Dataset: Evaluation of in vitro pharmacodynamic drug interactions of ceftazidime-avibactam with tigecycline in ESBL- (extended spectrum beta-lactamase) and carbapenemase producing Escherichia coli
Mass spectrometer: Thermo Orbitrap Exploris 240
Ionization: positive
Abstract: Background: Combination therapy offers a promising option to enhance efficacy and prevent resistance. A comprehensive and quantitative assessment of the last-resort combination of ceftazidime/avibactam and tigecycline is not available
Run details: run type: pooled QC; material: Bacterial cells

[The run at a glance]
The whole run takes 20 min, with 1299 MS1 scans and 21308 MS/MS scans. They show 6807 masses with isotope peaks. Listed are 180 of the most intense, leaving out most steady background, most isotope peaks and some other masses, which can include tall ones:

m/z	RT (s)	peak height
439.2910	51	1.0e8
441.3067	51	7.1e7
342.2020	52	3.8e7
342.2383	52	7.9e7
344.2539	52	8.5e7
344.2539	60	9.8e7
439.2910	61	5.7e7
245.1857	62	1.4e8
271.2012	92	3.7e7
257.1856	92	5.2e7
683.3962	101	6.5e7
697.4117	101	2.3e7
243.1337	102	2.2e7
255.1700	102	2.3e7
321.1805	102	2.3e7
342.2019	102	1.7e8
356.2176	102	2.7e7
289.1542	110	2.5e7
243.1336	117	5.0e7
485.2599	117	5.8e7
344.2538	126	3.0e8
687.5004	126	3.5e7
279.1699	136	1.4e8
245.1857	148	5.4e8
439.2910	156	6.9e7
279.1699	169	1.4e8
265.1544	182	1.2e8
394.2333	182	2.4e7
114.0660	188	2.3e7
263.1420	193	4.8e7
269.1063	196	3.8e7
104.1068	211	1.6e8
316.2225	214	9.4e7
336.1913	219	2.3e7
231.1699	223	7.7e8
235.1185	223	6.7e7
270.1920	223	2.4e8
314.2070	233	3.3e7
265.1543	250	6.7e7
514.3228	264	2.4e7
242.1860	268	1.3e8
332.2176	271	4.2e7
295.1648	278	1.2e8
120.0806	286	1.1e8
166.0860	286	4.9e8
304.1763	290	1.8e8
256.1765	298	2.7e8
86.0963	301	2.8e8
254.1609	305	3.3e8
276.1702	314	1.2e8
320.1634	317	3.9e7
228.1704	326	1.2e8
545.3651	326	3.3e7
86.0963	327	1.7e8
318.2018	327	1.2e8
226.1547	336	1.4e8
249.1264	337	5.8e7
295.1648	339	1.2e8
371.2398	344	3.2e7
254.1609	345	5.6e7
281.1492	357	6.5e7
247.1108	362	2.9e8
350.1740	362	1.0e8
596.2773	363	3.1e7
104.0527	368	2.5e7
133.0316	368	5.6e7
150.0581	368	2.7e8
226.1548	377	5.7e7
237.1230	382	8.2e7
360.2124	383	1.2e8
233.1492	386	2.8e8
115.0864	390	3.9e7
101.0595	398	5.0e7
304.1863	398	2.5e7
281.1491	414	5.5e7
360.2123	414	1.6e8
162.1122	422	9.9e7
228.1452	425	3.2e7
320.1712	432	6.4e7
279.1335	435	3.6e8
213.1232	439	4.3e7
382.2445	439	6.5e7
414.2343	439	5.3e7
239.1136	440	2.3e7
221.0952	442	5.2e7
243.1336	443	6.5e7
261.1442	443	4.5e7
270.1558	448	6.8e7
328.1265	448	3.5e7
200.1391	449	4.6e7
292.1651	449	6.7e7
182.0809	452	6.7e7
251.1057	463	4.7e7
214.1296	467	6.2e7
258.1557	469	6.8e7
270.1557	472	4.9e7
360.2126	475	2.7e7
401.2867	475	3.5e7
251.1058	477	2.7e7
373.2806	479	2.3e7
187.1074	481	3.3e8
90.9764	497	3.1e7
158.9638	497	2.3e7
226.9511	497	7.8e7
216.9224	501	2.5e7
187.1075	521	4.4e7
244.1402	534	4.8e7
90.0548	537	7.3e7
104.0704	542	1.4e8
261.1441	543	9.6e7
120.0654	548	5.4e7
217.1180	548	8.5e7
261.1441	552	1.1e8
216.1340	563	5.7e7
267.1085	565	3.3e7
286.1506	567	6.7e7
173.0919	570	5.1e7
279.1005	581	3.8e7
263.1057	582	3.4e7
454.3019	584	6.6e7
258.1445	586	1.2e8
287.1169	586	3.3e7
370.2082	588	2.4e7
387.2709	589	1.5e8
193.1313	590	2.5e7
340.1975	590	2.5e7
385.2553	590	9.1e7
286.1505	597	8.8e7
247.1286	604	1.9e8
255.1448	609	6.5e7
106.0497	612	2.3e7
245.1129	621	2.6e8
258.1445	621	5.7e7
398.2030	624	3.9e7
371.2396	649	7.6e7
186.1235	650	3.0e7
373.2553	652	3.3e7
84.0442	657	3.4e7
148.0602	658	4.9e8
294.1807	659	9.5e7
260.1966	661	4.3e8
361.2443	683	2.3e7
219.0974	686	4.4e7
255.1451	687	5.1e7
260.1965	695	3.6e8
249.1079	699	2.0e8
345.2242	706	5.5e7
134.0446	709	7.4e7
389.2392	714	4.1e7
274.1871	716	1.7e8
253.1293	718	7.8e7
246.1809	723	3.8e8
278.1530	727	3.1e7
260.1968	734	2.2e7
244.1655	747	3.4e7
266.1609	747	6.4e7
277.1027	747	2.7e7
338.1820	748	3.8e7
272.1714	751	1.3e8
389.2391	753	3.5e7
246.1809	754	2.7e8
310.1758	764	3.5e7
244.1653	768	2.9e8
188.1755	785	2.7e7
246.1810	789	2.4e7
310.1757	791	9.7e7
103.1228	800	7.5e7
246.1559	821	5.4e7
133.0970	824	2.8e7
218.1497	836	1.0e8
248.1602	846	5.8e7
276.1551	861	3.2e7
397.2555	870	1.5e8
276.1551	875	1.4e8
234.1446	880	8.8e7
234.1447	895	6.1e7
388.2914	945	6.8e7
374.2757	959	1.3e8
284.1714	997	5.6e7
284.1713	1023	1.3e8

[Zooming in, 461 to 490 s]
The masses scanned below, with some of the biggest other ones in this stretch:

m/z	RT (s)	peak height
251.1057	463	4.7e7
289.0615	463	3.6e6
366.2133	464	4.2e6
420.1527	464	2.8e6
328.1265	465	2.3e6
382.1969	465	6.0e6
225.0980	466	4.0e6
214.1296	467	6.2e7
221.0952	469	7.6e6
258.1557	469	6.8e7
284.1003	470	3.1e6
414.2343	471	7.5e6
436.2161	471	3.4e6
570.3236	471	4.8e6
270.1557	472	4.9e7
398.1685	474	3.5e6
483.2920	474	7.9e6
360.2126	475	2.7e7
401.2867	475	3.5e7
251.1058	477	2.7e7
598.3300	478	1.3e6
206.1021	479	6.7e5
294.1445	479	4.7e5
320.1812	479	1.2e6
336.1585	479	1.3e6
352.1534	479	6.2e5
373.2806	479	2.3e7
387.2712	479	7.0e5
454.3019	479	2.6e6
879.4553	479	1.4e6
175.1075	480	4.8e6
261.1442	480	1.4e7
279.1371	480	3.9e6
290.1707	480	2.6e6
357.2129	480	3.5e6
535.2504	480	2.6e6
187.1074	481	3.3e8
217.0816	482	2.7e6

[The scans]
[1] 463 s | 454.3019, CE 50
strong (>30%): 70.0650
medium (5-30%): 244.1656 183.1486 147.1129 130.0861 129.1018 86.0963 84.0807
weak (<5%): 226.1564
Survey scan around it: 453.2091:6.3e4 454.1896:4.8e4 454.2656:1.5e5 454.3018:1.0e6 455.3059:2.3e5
Ion formula C22H40N5O5+; adduct and structure open.
Peak formulas, by exact mass:
  70.0650: C4H8N+
  84.0807: C5H10N+
  86.0963: C5H12N+
  129.1018: C6H13N2O+
  130.0861: C6H12NO2+
  147.1129: C6H15N2O2+
  183.1486: C10H19N2O+
  244.1656: C11H22N3O3+

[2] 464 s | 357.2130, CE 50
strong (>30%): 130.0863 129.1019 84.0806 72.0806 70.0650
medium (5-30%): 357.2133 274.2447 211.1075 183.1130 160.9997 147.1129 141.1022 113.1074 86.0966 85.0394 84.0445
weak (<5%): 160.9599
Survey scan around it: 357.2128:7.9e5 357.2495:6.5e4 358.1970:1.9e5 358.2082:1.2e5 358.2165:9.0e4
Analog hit: PyroGlu-Pro-Lys | NCCCCC(NC(=O)C1CCCN1C(=O)C1CCC(=O)N1)C(=O)O | [M+H]+ | delta +2.0157 | +H2. Ion C16H29N4O5+, neutral C16H28N4O5. The formula is firmer than the structure.
Peak formulas, by exact mass:
  70.0650: C4H8N+
  72.0806: C4H10N+
  84.0445: C4H6NO+
  84.0806: C5H10N+
  86.0966: C5H12N+
  129.1019: C6H13N2O+
  130.0863: C6H12NO2+
  147.1129: C6H15N2O2+
  183.1130: C9H15N2O2+
  211.1075: C10H15N2O3+
  357.2133: precursor

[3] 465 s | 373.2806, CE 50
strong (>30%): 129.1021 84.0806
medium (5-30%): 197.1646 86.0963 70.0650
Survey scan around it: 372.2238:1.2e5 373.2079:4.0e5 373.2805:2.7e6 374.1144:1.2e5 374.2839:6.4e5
Tentatively Leu-Lys-Leu, CC(C)CC(N)C(=O)NC(CCCCN)C(=O)NC(CC(C)C)C(=O)O or a related isomer (C18H36N4O4, [M+H]+). Class: Polypeptides.
Peak formulas, by exact mass:
  70.0650: C4H8N+
  84.0806: C5H10N+
  86.0963: C5H12N+
  129.1021: C6H13N2O+
  197.1646: C11H21N2O+

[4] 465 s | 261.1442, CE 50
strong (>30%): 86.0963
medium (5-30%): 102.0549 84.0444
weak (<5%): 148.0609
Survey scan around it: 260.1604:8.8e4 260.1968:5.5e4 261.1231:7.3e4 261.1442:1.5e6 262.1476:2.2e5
[M+H]+ of C11H20N2O5; probably Leu-Glu, CC(C)CC(N)C(=O)NC(CCC(=O)O)C(=O)O or a near isomer. Class: Carboxylic acids and derivatives.
Peak formulas, by exact mass:
  84.0444: C4H6NO+
  86.0963: C5H12N+
  102.0549: C4H8NO2+
  148.0609: C5H10NO4+

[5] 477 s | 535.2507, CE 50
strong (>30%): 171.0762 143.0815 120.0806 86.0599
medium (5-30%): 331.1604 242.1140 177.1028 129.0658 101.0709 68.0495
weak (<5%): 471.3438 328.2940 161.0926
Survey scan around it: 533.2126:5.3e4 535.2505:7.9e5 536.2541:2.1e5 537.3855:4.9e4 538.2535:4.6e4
C24H35N6O8+; most likely C24H34N6O8 as [M+H]+. No structure assigned. Class: Carboxylic acids and derivatives.
Candidates for C24H34N6O8 [M+H]+, with the chance of each:
  19% CC(NC(=O)C(C)NC(=O)CNC(=O)C1CC(O)CN1C(=O)C(Cc1ccccc1)NC(=O)CN)C(=O)O (in silico)
  81% other
Peak formulas, by exact mass:
  68.0495: C4H6N+
  86.0599: C4H8NO+
  101.0709: C4H9N2O+
  120.0806: C8H10N+
  129.0658: C5H9N2O2+
  143.0815: C6H11N2O2+
  161.0926: C6H13N2O3+
  171.0762: C7H11N2O3+
  177.1028: C10H13N2O+
  242.1140: C10H16N3O4+
  331.1604: C13H23N4O6+

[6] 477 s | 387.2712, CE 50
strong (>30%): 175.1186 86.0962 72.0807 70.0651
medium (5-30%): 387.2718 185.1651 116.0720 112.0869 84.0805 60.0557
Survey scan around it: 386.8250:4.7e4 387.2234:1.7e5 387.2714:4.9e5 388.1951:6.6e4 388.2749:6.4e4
Ion formula C17H35N6O4+; adduct and structure open. Class: Polypeptides.
Peak formulas, by exact mass:
  70.0651: C4H8N+
  72.0807: C4H10N+
  84.0805: C5H10N+
  86.0962: C5H12N+
  112.0869: C5H10N3+
  175.1186: C6H15N4O2+
  185.1651: C10H21N2O+
  387.2718: precursor

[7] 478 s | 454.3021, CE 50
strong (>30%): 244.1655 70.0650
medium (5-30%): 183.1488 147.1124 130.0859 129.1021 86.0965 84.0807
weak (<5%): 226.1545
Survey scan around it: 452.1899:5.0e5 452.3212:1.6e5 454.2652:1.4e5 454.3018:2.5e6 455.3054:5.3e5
Ion formula C22H40N5O5+; adduct and structure open. Class: Polypeptides.
Peak formulas, by exact mass:
  70.0650: C4H8N+
  84.0807: C5H10N+
  86.0965: C5H12N+
  129.1021: C6H13N2O+
  130.0859: C6H12NO2+
  147.1124: C6H15N2O2+
  183.1488: C10H19N2O+
  226.1545: C11H20N3O2+
  244.1655: C11H22N3O3+

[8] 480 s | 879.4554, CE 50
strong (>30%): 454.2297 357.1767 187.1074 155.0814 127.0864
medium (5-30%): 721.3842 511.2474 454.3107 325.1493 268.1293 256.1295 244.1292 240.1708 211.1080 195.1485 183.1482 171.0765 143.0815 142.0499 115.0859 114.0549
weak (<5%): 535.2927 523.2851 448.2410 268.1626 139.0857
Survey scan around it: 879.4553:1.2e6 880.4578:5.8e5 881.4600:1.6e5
Best ion formula, uncertain: C39H63N10O13+.
Peak formulas, by exact mass:
  114.0549: C5H8NO2+
  115.0859: C5H11N2O+
  127.0864: C6H11N2O+
  139.0857: C7H11N2O+
  142.0499: C6H8NO3+
  143.0815: C6H11N2O2+
  155.0814: C7H11N2O2+
  171.0765: C7H11N2O3+
  183.1482: C10H19N2O+
  187.1074: C8H15N2O3+
  195.1485: C11H19N2O+
  211.1080: C10H15N2O3+
  240.1708: C12H22N3O2+
  244.1292: C10H18N3O4+
  268.1626: C9H18N9O+
  325.1493: C13H25O9+
  357.1767: C15H25N4O6+
  511.2474: C17H35N8O10+
  523.2851: C23H43N2O11+
  721.3842: C28H53N10O12+

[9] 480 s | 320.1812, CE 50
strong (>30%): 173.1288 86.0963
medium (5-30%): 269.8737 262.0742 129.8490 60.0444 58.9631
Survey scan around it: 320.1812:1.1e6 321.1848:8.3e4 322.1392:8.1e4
Best ion formula, uncertain: C13H26N3O6+.
Candidates for C13H25N3O6 [M+H]+, with the chance of each:
  8% Ser-Ile-Thr, CCC(C)C(NC(=O)C(N)CO)C(=O)NC(C(=O)O)C(C)O
  7% Ser-Leu-Thr, CC(C)CC(NC(=O)C(N)CO)C(=O)NC(C(=O)O)C(C)O
  85% other
Peak formulas, by exact mass:
  60.0444: C2H6NO+
  86.0963: C5H12N+
  173.1288: C8H17N2O2+

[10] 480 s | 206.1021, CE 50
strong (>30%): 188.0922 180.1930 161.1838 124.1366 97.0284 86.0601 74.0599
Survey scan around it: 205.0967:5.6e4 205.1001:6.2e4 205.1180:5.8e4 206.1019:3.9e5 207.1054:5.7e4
C8H16NO5+; most likely C8H15NO5 as [M+H]+. No structure assigned.
Peak formulas, by exact mass:
  74.0599: C3H8NO+
  86.0601: C4H8NO+
  97.0284: C5H5O2+
  188.0922: C8H14NO4+ loss of H2O

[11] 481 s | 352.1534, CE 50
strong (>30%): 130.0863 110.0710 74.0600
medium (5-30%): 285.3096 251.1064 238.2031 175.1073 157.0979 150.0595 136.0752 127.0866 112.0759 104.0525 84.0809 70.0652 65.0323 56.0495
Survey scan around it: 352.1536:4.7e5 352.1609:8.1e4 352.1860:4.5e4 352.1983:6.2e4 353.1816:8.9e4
Tentatively Thr-Thr-Met, CSCCC(NC(=O)C(NC(=O)C(N)C(C)O)C(C)O)C(=O)O or a related isomer (C13H25N3O6S, [M+H]+).
Candidates for C13H25N3O6S [M+H]+, with the chance of each:
  46% Thr-Thr-Met, CSCCC(NC(=O)C(NC(=O)C(N)C(C)O)C(C)O)C(=O)O
  54% other
Peak formulas, by exact mass:
  56.0495: C3H6N+
  70.0652: C4H8N+
  74.0600: C3H8NO+
  84.0809: C5H10N+
  104.0525: C4H10NS+
  110.0710: C5H8N3+
  127.0866: C6H11N2O+
  130.0863: C6H12NO2+
  136.0752: C8H10NO+
  157.0979: C7H13N2O2+
  175.1073: C7H15N2O3+
  251.1064: C9H19N2O4S+

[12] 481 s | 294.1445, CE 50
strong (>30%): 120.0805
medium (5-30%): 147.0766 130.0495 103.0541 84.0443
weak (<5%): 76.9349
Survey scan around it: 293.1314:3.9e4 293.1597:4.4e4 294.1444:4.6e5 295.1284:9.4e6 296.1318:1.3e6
[M+H]+ of C14H19N3O4; probably Phe-Gln, NC(=O)CCC(NC(=O)C(N)Cc1ccccc1)C(=O)O or a near isomer. Class: Carboxylic acids and derivatives.
Peak formulas, by exact mass:
  84.0443: C4H6NO+
  103.0541: C8H7+
  120.0805: C8H10N+
  130.0495: C5H8NO3+
  147.0766: C5H11N2O3+

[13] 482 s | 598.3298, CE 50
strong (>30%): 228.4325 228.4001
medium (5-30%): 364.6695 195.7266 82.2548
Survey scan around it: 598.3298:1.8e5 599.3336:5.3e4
Ion formula C25H44N9O8+; adduct and structure open. This scan alone may not settle the call. Some main peaks are unassigned, so the spectrum may be mixed.

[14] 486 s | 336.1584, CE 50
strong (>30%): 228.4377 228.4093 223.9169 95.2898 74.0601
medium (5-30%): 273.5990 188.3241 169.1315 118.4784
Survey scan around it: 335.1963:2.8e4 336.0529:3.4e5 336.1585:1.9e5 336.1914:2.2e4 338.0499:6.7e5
Ion formula C13H26N3O5S+; adduct and structure open. This scan alone may not settle the call. Some main peaks are unassigned, so the spectrum may be mixed. The spectrum may be mixed.

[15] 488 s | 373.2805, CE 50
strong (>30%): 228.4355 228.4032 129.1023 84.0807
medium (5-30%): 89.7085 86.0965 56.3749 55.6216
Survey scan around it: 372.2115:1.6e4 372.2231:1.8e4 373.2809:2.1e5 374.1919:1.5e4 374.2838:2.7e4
Tentatively Leu-Lys-Leu, CC(C)CC(N)C(=O)NC(CCCCN)C(=O)NC(CC(C)C)C(=O)O or a related isomer (C18H36N4O4, [M+H]+). Some main peaks are unassigned, so the spectrum may be mixed.

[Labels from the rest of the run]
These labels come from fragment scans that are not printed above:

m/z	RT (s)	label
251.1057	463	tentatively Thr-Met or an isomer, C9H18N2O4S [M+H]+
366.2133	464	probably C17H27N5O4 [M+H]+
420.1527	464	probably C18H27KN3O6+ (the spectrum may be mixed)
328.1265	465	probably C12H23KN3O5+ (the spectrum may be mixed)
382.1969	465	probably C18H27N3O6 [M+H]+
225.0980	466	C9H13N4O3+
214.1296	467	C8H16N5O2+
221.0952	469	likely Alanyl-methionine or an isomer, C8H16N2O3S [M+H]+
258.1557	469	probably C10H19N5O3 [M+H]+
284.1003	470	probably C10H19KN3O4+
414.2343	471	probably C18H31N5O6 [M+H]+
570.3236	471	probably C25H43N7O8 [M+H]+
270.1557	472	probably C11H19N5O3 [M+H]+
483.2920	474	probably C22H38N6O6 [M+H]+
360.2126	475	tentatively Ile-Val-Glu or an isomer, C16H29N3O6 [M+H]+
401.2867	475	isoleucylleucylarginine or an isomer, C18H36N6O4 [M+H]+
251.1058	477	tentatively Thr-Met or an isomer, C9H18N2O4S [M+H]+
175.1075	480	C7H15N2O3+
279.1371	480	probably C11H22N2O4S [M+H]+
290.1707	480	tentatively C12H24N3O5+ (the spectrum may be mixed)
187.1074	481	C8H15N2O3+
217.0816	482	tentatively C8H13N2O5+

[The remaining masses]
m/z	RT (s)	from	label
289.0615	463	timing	probably [M+K]+ of the molecule that gives 251.1057 (tentatively Thr-Met or an isomer)
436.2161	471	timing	probably [M+Na]+ of the molecule that gives 414.2343 (C18H31N5O6)
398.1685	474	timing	probably [M+K]+ of the molecule that gives 360.2126 (tentatively Ile-Val-Glu or an isomer)
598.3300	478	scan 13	probably C25H44N9O8+ (the spectrum may be mixed)
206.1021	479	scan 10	probably C8H15NO5 [M+H]+
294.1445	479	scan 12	likely Phe-Gln or an isomer, C14H19N3O4 [M+H]+
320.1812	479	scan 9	tentatively C13H26N3O6+
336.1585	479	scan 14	probably C13H26N3O5S+ (the spectrum may be mixed)
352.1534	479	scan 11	tentatively Thr-Thr-Met or an isomer, C13H25N3O6S [M+H]+
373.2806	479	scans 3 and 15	tentatively Leu-Lys-Leu or an isomer, C18H36N4O4 [M+H]+
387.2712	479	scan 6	C17H35N6O4+
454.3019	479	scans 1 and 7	C22H40N5O5+
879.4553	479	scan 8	tentatively C39H63N10O13+
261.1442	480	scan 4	likely Leu-Glu or an isomer, C11H20N2O5 [M+H]+
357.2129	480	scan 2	probably C16H28N4O5 [M+H]+
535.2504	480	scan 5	probably C24H34N6O8 [M+H]+

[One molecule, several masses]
- At 463 s, 2 masses probably come from one molecule, tentatively Thr-Met or an isomer (C9H18N2O4S): 251.1057 [M+H]+ and 289.0615 [M+K]+.
- At 471 s, 2 masses probably come from one molecule, C18H31N5O6: 414.2343 [M+H]+ and 436.2161 [M+Na]+.
- At 475 s, 2 masses probably come from one molecule, tentatively Ile-Val-Glu or an isomer (C16H29N3O6): 360.2126 [M+H]+ and 398.1685 [M+K]+.